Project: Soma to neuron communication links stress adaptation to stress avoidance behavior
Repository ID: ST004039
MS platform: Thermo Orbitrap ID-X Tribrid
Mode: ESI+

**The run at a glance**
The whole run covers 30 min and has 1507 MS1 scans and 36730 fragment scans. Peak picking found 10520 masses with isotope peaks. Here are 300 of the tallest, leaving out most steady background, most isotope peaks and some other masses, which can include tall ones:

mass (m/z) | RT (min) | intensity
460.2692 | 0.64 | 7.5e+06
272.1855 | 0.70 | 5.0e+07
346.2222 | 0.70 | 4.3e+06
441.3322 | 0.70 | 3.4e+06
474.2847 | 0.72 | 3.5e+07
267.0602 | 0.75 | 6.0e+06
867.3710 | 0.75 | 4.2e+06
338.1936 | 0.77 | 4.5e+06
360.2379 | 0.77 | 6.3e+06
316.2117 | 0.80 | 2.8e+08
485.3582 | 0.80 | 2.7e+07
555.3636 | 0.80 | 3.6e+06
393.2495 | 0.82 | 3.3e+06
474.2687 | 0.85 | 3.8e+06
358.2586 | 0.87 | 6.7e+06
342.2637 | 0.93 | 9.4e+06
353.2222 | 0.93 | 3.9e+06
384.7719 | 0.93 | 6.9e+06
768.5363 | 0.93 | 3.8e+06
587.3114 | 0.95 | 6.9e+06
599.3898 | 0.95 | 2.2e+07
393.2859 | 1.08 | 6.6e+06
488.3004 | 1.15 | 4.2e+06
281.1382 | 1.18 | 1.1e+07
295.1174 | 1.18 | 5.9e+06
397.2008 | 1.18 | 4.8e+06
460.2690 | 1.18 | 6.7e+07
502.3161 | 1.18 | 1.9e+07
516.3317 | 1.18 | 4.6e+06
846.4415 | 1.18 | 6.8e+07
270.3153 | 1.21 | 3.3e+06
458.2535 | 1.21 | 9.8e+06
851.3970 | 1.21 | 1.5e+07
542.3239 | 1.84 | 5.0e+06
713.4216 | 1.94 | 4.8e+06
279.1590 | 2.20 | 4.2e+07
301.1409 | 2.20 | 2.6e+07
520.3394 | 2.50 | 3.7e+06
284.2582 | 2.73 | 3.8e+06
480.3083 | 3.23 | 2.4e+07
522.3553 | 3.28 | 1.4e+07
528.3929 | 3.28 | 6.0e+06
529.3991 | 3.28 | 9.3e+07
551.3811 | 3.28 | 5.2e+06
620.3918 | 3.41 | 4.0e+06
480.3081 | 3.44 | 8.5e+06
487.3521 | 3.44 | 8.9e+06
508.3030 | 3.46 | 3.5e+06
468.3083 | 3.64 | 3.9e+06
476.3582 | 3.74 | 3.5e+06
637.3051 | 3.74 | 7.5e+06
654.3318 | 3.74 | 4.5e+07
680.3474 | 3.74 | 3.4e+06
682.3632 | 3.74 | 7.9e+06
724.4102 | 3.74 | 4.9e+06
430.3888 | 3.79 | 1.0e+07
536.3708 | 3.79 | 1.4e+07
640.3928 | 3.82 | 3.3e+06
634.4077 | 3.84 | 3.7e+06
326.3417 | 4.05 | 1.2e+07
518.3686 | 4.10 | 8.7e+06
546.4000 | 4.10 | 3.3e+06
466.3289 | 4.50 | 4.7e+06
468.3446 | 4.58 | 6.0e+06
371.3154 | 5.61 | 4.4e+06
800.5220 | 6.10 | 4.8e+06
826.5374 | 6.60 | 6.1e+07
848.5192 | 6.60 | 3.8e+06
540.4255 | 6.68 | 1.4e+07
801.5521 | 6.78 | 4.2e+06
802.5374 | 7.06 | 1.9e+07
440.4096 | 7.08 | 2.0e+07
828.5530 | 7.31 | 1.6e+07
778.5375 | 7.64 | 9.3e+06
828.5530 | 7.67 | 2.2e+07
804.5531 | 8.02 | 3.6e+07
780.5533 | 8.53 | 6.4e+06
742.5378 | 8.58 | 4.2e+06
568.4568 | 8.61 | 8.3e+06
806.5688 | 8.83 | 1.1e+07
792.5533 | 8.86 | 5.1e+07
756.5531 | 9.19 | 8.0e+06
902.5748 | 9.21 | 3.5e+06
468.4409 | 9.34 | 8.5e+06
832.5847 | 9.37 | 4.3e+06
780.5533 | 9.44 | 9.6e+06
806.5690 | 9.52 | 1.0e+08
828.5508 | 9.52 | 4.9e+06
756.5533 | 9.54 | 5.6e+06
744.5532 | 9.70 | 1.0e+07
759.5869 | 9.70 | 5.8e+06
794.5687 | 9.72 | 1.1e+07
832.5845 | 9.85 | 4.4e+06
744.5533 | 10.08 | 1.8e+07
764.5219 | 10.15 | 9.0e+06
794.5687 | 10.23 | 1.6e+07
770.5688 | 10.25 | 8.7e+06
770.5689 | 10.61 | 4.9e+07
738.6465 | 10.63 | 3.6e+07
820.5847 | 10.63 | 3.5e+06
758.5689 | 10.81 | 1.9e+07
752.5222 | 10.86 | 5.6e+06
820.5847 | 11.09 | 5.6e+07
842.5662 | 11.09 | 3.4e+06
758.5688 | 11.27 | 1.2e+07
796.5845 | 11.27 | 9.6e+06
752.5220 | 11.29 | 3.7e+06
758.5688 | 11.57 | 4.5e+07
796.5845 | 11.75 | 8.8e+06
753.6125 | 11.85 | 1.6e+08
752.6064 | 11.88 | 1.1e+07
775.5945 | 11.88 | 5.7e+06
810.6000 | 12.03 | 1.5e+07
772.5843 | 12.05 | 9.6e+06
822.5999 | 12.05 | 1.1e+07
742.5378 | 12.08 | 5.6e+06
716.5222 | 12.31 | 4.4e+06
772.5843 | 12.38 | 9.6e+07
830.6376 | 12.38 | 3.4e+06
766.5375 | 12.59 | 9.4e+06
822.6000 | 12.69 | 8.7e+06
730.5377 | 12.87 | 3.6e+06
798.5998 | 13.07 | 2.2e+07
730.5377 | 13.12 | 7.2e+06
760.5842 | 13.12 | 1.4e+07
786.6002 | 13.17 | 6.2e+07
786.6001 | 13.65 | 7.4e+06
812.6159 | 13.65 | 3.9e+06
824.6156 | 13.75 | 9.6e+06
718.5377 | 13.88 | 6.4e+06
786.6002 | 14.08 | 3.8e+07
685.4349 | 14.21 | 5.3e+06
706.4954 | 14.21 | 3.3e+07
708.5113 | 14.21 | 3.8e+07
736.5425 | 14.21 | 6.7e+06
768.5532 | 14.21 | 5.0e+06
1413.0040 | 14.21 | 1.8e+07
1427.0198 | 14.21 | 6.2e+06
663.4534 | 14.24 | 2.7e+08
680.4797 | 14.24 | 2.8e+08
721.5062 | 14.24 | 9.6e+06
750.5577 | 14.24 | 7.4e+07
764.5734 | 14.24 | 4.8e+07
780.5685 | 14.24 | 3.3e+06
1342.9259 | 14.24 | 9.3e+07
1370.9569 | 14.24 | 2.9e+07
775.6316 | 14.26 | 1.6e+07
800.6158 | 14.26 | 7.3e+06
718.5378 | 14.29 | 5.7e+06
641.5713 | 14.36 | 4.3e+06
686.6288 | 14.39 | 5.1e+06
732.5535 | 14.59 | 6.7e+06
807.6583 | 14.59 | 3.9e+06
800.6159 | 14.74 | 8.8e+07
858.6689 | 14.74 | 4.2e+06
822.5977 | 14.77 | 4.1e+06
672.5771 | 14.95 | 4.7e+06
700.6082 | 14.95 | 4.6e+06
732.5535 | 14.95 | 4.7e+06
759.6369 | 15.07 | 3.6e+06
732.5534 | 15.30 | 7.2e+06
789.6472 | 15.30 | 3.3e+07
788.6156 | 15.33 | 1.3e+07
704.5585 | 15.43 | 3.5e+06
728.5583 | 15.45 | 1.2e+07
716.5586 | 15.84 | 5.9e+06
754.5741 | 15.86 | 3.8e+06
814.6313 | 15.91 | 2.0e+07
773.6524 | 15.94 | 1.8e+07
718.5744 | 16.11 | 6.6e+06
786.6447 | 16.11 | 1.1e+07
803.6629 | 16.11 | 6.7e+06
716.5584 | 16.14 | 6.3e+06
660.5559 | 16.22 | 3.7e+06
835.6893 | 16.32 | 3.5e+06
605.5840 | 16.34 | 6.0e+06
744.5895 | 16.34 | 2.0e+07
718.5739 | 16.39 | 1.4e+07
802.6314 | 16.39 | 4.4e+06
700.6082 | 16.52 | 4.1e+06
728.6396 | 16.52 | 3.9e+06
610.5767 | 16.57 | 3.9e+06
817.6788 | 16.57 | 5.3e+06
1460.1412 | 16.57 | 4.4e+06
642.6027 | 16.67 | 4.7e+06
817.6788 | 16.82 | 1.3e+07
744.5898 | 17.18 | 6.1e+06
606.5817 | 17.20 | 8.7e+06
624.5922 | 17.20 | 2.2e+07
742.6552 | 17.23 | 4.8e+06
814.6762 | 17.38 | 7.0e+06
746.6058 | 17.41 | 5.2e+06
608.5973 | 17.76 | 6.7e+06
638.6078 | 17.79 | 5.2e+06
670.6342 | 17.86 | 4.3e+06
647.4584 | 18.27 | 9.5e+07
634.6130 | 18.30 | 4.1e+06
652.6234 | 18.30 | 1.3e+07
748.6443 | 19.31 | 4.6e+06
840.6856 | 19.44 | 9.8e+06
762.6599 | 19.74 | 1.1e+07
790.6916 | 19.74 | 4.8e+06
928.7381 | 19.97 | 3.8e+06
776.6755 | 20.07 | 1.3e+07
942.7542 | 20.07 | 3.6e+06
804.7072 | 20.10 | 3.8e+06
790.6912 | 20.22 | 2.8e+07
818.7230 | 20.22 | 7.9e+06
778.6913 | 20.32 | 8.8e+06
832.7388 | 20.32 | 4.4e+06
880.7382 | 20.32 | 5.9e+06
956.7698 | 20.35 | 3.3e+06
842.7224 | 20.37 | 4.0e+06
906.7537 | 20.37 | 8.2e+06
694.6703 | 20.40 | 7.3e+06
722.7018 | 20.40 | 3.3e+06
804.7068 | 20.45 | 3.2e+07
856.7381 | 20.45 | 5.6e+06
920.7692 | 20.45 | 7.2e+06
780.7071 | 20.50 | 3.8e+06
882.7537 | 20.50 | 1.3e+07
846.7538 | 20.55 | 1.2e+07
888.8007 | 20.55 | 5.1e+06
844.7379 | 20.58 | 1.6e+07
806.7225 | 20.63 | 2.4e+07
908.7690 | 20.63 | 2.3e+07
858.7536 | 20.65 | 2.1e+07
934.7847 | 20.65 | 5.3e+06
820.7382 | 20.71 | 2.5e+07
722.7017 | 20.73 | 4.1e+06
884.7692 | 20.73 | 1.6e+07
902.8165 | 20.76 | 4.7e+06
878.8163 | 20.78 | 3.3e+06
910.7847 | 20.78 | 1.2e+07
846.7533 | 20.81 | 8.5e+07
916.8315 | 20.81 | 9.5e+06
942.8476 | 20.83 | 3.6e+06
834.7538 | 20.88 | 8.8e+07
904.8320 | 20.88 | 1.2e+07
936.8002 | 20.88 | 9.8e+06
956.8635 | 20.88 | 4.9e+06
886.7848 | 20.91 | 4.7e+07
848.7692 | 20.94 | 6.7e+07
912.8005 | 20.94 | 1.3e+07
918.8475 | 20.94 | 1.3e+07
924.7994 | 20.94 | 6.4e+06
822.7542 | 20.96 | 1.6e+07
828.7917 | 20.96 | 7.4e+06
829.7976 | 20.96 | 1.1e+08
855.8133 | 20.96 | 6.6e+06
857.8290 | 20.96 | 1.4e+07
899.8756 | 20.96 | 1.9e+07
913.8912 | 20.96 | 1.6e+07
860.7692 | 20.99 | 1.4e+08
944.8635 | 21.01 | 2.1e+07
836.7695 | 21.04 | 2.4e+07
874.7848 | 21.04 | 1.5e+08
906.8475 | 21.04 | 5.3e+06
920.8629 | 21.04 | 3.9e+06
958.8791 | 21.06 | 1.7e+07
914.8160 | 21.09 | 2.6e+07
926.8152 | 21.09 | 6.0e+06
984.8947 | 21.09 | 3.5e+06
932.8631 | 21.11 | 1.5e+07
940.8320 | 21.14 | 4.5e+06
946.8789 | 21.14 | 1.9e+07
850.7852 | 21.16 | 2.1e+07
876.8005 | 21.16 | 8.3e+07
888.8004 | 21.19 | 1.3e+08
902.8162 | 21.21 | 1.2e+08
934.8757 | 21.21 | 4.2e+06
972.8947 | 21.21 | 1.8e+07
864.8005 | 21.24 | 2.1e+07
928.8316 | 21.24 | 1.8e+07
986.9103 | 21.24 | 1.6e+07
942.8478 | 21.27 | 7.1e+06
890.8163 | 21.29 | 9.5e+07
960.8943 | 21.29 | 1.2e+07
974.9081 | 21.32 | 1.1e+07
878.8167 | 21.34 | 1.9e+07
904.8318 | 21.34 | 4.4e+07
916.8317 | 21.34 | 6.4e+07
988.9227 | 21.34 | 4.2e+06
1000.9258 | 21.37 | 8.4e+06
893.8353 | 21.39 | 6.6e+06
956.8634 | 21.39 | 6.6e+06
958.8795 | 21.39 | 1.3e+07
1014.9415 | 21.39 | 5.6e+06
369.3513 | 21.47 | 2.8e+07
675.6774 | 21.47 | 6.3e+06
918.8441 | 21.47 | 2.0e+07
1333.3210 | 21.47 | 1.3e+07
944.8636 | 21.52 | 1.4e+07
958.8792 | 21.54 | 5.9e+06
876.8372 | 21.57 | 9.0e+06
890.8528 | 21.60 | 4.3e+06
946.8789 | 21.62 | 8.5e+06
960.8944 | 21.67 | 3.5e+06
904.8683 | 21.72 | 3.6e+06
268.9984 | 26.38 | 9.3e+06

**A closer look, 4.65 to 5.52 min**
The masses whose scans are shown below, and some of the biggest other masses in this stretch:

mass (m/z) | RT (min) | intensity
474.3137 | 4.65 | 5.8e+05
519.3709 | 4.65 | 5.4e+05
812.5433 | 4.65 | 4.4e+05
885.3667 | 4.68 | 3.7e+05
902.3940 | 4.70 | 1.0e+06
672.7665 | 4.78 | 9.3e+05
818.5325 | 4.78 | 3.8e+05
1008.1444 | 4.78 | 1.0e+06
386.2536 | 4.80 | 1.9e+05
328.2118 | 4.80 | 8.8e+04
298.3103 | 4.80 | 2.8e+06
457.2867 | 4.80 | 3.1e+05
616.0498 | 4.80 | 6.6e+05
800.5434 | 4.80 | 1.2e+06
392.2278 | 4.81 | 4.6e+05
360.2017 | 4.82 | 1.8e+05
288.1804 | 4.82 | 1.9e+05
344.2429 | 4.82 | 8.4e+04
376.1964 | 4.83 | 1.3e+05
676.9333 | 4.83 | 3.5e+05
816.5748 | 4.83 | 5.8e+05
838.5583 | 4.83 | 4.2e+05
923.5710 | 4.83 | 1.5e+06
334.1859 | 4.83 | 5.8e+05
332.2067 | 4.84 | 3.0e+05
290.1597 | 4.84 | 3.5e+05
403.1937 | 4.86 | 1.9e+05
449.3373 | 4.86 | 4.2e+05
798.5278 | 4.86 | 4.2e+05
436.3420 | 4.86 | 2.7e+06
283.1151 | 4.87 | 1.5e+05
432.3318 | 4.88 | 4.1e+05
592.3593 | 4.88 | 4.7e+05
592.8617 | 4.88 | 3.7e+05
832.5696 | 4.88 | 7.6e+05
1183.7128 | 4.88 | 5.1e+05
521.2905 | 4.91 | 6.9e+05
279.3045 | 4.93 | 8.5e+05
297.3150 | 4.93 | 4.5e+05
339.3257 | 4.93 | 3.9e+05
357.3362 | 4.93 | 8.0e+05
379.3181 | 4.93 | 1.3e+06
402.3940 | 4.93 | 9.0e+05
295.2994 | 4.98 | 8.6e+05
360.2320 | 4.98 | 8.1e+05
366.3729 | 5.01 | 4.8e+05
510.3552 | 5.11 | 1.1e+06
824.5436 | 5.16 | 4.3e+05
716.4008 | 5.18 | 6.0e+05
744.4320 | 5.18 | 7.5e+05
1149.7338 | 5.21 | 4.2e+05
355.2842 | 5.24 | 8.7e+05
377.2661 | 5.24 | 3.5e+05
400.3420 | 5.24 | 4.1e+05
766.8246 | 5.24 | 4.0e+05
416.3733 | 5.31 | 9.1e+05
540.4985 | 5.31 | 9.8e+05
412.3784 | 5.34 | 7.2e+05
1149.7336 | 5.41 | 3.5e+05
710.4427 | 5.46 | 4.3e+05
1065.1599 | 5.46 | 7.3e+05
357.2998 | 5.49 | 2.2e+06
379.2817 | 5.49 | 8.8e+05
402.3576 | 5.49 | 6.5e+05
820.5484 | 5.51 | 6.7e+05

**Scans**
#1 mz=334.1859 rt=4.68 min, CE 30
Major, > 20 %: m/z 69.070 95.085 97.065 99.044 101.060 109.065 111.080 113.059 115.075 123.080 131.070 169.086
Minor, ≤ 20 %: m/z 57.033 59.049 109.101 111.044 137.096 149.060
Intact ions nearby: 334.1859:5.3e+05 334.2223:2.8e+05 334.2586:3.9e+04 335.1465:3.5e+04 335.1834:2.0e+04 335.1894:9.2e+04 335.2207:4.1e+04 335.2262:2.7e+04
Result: The ion is C15H28NO7+. Confidence 0.98.
Peak assignments: 169.086: C9H13O3+ | 149.060: C9H9O2+ | 137.096: C9H13O+ | 131.070: C6H11O3+ | 123.080: C8H11O+ | 115.075: C6H11O2+ | 113.059: C6H9O2+ | 111.080: C7H11O+ | 111.044: C6H7O2+ | 109.101: C8H13+ | 109.065: C7H9O+ | 101.060: C5H9O2+ | 99.044: C5H7O2+ | 97.065: C6H9O+ | 95.085: C7H11+ | 69.070: C5H9+ | 59.049: C3H7O+ | 57.033: C3H5O+

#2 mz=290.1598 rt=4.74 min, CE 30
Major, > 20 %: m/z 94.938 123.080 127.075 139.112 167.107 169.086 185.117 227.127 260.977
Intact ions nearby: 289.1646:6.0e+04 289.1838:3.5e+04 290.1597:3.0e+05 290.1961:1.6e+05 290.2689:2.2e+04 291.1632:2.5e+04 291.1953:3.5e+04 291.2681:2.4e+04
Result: C13H24NO6+; most likely C13H20O6 as [M+NH4]+. No structure assigned. Confidence 0.81.
Peak assignments: 227.127: C12H19O4+ (loss of CH5NO2) | 185.117: C10H17O3+ | 169.086: C9H13O3+ | 167.107: C10H15O2+ | 139.112: C9H15O+ | 127.075: C7H11O2+ | 123.080: C8H11O+

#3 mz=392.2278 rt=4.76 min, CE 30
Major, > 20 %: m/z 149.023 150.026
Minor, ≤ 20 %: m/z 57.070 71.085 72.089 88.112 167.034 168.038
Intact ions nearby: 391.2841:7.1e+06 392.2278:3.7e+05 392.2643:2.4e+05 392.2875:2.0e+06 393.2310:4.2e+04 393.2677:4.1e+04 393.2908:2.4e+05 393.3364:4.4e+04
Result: Best ion formula, uncertain: C18H34NO8+. The call may need more than this one scan. Confidence 0.68. The spectrum may be mixed.
Peak assignments: 167.034: C8H7O4+ | 149.023: C8H5O3+ | 71.085: C5H11+ | 57.070: C4H9+

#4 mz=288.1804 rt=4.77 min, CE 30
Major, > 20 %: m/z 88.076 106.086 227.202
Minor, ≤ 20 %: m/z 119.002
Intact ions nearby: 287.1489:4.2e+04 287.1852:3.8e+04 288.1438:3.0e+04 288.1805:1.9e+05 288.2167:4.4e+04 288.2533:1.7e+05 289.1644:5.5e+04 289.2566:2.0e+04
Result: The ion is C14H26NO5+. This scan alone may not settle the call. Confidence 0.95. The spectrum may be mixed.
Possible structures for C14H25NO5 [M+H]+ (probability): O=C(O)CC1(CC(=O)N(CCO)CCO)CCCCC1 0.28 | not listed 0.72
Peak assignments: 106.086: C4H12NO2+ | 88.076: C4H10NO+

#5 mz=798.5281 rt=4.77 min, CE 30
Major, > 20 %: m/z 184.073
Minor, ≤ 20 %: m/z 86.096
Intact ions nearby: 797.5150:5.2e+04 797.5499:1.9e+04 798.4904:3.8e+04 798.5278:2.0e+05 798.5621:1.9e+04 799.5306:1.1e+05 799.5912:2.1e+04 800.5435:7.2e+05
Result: C43H77NO10P+; most likely C43H76NO10P as [M+H]+. No structure assigned. Confidence 0.87. Class: Glycerophospholipids.
Possible structures for C43H76NO10P [M+H]+ (probability): CCCCCCCCCCCCCCC(=O)OCC(COP(=O)([O-])OCC[N+](C)(C)C)OC(=O)CCCC=CCC1C=CC(=O)C1C=CC(O)CCCCC 0.15 | CCCCCCCCCCCCCCC(=O)OC(COC(=O)CCCC=CCC1C=CC(=O)C1C=CC(O)CCCCC)COP(=O)([O-])OCC[N+](C)(C)C 0.07 | not listed 0.78
Peak assignments: 184.073: C5H15NO4P+

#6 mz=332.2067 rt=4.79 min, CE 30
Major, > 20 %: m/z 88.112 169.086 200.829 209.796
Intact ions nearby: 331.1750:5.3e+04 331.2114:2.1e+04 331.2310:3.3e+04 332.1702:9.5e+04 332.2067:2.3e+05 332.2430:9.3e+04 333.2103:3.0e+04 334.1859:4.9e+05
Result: Best ion formula, uncertain: C16H30NO6+. This ion alone may not settle the call. Confidence 0.72.
Peak assignments: 169.086: C9H13O3+ | 88.112: C5H14N+

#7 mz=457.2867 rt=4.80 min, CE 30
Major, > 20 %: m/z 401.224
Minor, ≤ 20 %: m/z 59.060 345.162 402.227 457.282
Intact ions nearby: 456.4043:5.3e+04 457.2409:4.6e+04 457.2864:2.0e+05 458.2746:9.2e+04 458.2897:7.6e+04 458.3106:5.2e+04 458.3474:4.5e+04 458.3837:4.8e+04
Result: Best ion formula, uncertain: C28H42O3P+. This ion alone may not settle the call. Confidence 0.56.
Peak assignments: 457.282: precursor | 401.224: C24H34O3P+ (loss of C4H8) | 345.162: C20H26O3P+

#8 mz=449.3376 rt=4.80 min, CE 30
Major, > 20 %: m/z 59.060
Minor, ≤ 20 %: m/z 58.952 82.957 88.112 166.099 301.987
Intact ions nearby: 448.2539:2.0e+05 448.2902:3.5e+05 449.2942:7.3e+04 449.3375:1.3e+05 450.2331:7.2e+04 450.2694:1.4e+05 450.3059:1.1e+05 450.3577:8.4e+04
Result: Best ion formula, uncertain: C26H45N2O4+. This scan alone may not settle the call. Confidence 0.83. The spectrum may be mixed.
Peak assignments: 166.099: C10H14O2+• | 88.112: C5H14N+ | 59.060: C2H7N2+

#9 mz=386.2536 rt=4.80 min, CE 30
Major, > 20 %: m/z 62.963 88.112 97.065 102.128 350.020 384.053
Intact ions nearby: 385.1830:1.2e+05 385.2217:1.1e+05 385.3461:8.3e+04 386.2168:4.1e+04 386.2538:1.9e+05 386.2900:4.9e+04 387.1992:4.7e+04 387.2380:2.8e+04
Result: Best ion formula, uncertain: C20H36NO6+. This scan alone may not settle the call. Confidence 0.79.
Peak assignments: 102.128: C6H16N+ | 97.065: C6H9O+ | 88.112: C5H14N+

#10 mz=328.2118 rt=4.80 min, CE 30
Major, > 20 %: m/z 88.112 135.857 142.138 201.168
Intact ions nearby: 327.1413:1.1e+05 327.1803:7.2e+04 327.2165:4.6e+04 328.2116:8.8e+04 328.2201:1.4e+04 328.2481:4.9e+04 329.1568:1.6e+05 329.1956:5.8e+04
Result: Best ion formula, uncertain: C17H30NO5+. This ion alone may not settle the call. Much of the strong signal is not assigned to this ion. The spectrum may be mixed.

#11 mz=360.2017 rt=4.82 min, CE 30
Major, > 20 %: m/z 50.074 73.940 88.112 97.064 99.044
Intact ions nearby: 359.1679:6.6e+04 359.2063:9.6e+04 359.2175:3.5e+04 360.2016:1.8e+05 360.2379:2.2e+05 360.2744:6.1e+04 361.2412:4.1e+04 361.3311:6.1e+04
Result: Best ion formula, uncertain: C17H30NO7+. This ion alone may not settle the call. Confidence 0.70. The spectrum may be mixed.
Peak assignments: 99.044: C5H7O2+ | 97.064: C6H9O+ | 88.112: C5H14N+

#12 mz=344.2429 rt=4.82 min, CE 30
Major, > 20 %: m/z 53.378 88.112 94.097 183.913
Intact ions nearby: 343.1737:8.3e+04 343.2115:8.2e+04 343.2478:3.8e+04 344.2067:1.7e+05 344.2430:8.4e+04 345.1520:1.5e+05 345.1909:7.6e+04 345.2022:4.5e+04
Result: Best ion formula, uncertain: C18H34NO5+. Much of the strong signal is not assigned to this ion. The spectrum may be mixed.

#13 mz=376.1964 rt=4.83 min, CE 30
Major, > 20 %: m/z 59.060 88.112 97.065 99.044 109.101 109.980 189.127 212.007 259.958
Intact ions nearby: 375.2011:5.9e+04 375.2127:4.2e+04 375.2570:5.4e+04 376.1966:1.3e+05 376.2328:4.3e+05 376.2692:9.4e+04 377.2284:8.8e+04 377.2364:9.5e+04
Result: Best ion formula, uncertain: C17H30NO8+. This scan alone may not settle the call. Confidence 0.84. The spectrum may be mixed.
Peak assignments: 189.127: C13H17O+ | 109.101: C8H13+ | 99.044: C5H7O2+ | 97.065: C6H9O+

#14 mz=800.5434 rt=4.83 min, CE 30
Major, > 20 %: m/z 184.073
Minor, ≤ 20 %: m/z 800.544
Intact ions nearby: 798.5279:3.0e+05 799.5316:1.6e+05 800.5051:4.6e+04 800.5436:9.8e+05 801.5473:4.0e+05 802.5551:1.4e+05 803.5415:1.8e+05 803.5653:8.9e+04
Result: C43H79NO10P+; most likely C43H78NO10P as [M+H]+. No structure assigned. Confidence 0.78. Class: Glycerophospholipids.
Peak assignments: 800.544: precursor | 184.073: C5H15NO4P+

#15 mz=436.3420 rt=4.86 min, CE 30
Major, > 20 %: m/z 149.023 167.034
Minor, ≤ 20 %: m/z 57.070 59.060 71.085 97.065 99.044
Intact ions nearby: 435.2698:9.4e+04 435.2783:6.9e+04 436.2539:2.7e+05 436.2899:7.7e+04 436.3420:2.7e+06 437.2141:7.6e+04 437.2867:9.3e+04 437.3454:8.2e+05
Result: C26H46NO4+; most likely C26H42O4 as [M+NH4]+. No structure assigned. Confidence 0.97. Class: Benzene and substituted derivatives.
Peak assignments: 167.034: C8H7O4+ | 149.023: C8H5O3+ | 71.085: C5H11+ | 57.070: C4H9+

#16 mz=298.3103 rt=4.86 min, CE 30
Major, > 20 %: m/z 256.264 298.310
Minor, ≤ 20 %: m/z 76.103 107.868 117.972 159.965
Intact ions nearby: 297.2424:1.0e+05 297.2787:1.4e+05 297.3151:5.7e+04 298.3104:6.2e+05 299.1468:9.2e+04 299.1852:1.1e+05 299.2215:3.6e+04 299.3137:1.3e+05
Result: The ion is C19H40NO+. Confidence 0.99.
Peak assignments: 298.310: precursor | 256.264: C16H34NO+ (loss of C3H6)

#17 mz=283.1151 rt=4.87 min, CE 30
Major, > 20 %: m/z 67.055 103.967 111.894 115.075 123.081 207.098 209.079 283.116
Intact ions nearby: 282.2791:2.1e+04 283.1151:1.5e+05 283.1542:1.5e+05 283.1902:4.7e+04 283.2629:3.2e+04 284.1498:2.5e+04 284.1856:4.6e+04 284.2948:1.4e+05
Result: Best ion formula, uncertain: C12H20NaO6+. Confidence 0.58. The spectrum may be mixed.
Possible structures for C12H20O6 [M+Na]+ (probability): 1,2,3-tripropanoylglycerol, CCC(=O)OCC(COC(=O)CC)OC(=O)CC 0.41 | not listed 0.59
Peak assignments: 283.116: precursor | 209.079: C11H13O4+ | 207.098: C10H16NaO3+ (loss of C2H4O3) | 123.081: C8H11O+ | 115.075: C6H11O2+

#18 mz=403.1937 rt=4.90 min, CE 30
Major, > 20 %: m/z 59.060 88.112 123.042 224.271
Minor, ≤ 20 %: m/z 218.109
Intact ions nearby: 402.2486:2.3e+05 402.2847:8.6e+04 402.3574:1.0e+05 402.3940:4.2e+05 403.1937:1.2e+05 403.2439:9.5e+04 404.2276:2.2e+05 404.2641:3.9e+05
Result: Low-mass fragments fit 88.112 C5H14N+, 59.060 C2H7N2+. The spectrum may be mixed.

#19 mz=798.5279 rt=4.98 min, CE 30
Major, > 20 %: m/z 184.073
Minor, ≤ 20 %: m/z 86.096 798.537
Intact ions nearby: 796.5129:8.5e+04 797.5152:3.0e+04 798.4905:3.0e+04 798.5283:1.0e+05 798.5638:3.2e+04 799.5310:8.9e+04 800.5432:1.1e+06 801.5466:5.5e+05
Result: Best ion formula, uncertain: C43H77NO10P+. Confidence 0.65.
Peak assignments: 184.073: C5H15NO4P+ | 86.096: C5H12N+

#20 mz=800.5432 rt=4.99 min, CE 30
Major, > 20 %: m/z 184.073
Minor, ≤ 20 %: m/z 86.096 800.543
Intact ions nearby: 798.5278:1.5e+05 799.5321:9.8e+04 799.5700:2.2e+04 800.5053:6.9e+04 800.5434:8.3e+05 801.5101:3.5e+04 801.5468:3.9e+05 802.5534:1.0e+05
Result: C43H79NO10P+; most likely C43H78NO10P as [M+H]+. No structure assigned. Confidence 0.78. Class: Glycerophospholipids.
Peak assignments: 800.543: precursor | 184.073: C5H15NO4P+

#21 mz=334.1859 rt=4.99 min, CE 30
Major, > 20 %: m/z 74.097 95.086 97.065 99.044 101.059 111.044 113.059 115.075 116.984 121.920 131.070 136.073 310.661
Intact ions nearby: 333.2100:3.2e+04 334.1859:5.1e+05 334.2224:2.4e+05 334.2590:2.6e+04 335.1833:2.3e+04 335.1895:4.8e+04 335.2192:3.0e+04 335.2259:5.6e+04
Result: The ion is C15H28NO7+. This scan alone may not settle the call. Confidence 0.95.
Peak assignments: 131.070: C6H11O3+ | 115.075: C6H11O2+ | 113.059: C6H9O2+ | 111.044: C6H7O2+ | 101.059: C5H9O2+ | 99.044: C5H7O2+ | 97.065: C6H9O+ | 95.086: C7H11+

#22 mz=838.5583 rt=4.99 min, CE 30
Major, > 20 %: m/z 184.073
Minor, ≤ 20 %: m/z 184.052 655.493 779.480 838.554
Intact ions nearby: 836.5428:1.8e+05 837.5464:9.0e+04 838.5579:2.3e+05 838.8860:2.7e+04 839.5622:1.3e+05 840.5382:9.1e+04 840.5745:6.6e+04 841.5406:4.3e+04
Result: Tentatively CCCCCCCCC=CCC=CC=CC(O)CCCC(=O)OCC(COP(=O)([O-])OCC[N+](C)(C)C)OC(=O)CCCCCCCCc1oc(CCC)c(C)c1C or a related isomer (C46H80NO10P, [M+H]+). Confidence 0.51. Class: Glycerophospholipids.
Peak assignments: 838.554: precursor | 655.493: C41H67O6+ | 184.073: C5H15NO4P+

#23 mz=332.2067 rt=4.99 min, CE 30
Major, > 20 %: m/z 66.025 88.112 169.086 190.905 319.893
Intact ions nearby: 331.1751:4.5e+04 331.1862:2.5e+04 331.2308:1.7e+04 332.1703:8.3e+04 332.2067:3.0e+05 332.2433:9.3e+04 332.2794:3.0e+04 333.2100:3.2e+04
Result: Best ion formula, uncertain: C16H30NO6+. This scan alone may not settle the call. Confidence 0.87.
Peak assignments: 169.086: C9H13O3+ | 88.112: C5H14N+

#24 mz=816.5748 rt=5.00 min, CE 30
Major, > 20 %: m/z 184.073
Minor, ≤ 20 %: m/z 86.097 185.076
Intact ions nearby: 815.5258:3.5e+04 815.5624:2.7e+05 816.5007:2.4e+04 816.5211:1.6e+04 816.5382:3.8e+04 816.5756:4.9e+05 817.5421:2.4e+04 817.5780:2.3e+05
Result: Probably PC 36:3;O2, C44H82NO10P, as [M+H]+. Confidence 0.80.
Peak assignments: 184.073: C5H15NO4P+

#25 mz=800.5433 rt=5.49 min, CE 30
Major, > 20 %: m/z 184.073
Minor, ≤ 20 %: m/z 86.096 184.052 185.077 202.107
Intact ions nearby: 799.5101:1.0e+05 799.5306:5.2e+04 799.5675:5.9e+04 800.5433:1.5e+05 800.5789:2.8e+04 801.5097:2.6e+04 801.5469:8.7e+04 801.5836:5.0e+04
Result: C43H79NO10P+; most likely C43H78NO10P as [M+H]+. No structure assigned. Confidence 0.77. Class: Glycerophospholipids.
Peak assignments: 184.073: C5H15NO4P+

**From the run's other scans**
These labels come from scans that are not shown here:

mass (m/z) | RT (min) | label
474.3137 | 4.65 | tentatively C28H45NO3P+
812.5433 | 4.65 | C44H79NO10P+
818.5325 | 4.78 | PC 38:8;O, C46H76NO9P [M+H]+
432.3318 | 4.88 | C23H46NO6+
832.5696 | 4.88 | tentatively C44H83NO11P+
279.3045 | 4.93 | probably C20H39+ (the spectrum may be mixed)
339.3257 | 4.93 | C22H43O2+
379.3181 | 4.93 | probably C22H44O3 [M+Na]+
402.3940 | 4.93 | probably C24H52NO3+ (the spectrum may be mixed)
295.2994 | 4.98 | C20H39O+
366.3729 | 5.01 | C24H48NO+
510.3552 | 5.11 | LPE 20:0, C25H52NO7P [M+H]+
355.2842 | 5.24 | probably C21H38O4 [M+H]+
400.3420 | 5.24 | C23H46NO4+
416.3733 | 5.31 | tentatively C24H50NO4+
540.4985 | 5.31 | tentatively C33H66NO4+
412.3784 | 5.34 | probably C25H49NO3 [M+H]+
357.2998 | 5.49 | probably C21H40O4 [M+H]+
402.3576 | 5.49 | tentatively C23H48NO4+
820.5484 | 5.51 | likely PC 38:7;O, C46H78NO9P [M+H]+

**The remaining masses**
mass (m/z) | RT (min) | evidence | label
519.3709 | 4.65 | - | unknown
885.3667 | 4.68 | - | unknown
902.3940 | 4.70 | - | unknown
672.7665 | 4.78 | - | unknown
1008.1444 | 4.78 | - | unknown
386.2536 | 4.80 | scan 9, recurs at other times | tentatively C20H36NO6+ (perhaps background, or a peak's tail)
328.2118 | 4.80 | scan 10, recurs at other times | tentatively C17H30NO5+ (the spectrum may be mixed) (perhaps background, or a peak's tail)
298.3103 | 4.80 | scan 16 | C19H40NO+
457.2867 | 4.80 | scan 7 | tentatively C28H42O3P+
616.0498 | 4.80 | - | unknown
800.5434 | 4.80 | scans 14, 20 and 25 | probably C43H78NO10P [M+H]+
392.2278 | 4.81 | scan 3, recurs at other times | tentatively C18H34NO8+ (the spectrum may be mixed) (perhaps background, or a peak's tail)
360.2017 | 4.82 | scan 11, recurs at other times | tentatively C17H30NO7+ (the spectrum may be mixed) (perhaps background, or a peak's tail)
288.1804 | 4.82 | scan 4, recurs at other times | probably C14H26NO5+ (the spectrum may be mixed) (perhaps background, or a peak's tail)
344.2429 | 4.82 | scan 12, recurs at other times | tentatively C18H34NO5+ (the spectrum may be mixed) (perhaps background, or a peak's tail)
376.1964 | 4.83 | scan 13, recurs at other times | tentatively C17H30NO8+ (the spectrum may be mixed) (perhaps background, or a peak's tail)
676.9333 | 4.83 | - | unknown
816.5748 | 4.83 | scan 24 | likely PC 36:3;O2, C44H82NO10P [M+H]+
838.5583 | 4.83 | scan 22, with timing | tentatively CCCCCCCCC=CCC=CC=CC(O)CCCC(=O)OCC(COP(=O)([O-])OCC[N+](C)(C)C)OC(=O)CCCCCCCCc1oc(CCC)c(C)c1C or an isomer, C46H80NO10P [M+H]+, though it may just be [M+Na]+ of the molecule that gives 816.5748 (likely PC 36:3;O2)
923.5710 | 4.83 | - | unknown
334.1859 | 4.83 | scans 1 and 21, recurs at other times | C15H28NO7+ (perhaps background, or a peak's tail)
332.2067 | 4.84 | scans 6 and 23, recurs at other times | tentatively C16H30NO6+ (perhaps background, or a peak's tail)
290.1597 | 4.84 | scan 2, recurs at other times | probably C13H20O6 [M+NH4]+ (perhaps background, or a peak's tail)
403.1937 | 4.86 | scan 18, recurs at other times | unknown (perhaps background, or a peak's tail)
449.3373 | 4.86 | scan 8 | tentatively C26H45N2O4+ (the spectrum may be mixed)
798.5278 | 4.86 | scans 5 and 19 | probably C43H76NO10P [M+H]+
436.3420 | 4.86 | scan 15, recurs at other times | probably C26H42O4 [M+NH4]+ (perhaps background, or a peak's tail)
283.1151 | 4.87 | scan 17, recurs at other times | tentatively C12H20NaO6+ (the spectrum may be mixed) (perhaps background, or a peak's tail)
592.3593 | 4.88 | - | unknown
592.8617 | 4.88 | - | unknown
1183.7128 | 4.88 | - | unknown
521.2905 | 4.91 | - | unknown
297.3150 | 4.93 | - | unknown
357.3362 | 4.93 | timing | probably [M+H]+ of the molecule that gives 379.3181 (C22H44O3)
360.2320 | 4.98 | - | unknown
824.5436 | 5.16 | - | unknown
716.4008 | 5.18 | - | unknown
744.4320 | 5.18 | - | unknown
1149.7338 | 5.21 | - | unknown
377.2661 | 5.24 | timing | probably [M+Na]+ of the molecule that gives 355.2842 (C21H38O4)
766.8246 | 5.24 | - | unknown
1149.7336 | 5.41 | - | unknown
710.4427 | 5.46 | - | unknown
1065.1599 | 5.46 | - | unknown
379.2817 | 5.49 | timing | probably [M+Na]+ of the molecule that gives 357.2998 (C21H40O4)

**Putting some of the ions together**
- At 4.93 min, 2 masses probably come from one molecule, C22H44O3: 379.3181 [M+Na]+ and 357.3362 [M+H]+.
- At 5.24 min, 2 masses probably come from one molecule, C21H38O4: 355.2842 [M+H]+ and 377.2661 [M+Na]+.
- At 5.49 min, 2 masses probably come from one molecule, C21H40O4: 357.2998 [M+H]+ and 379.2817 [M+Na]+.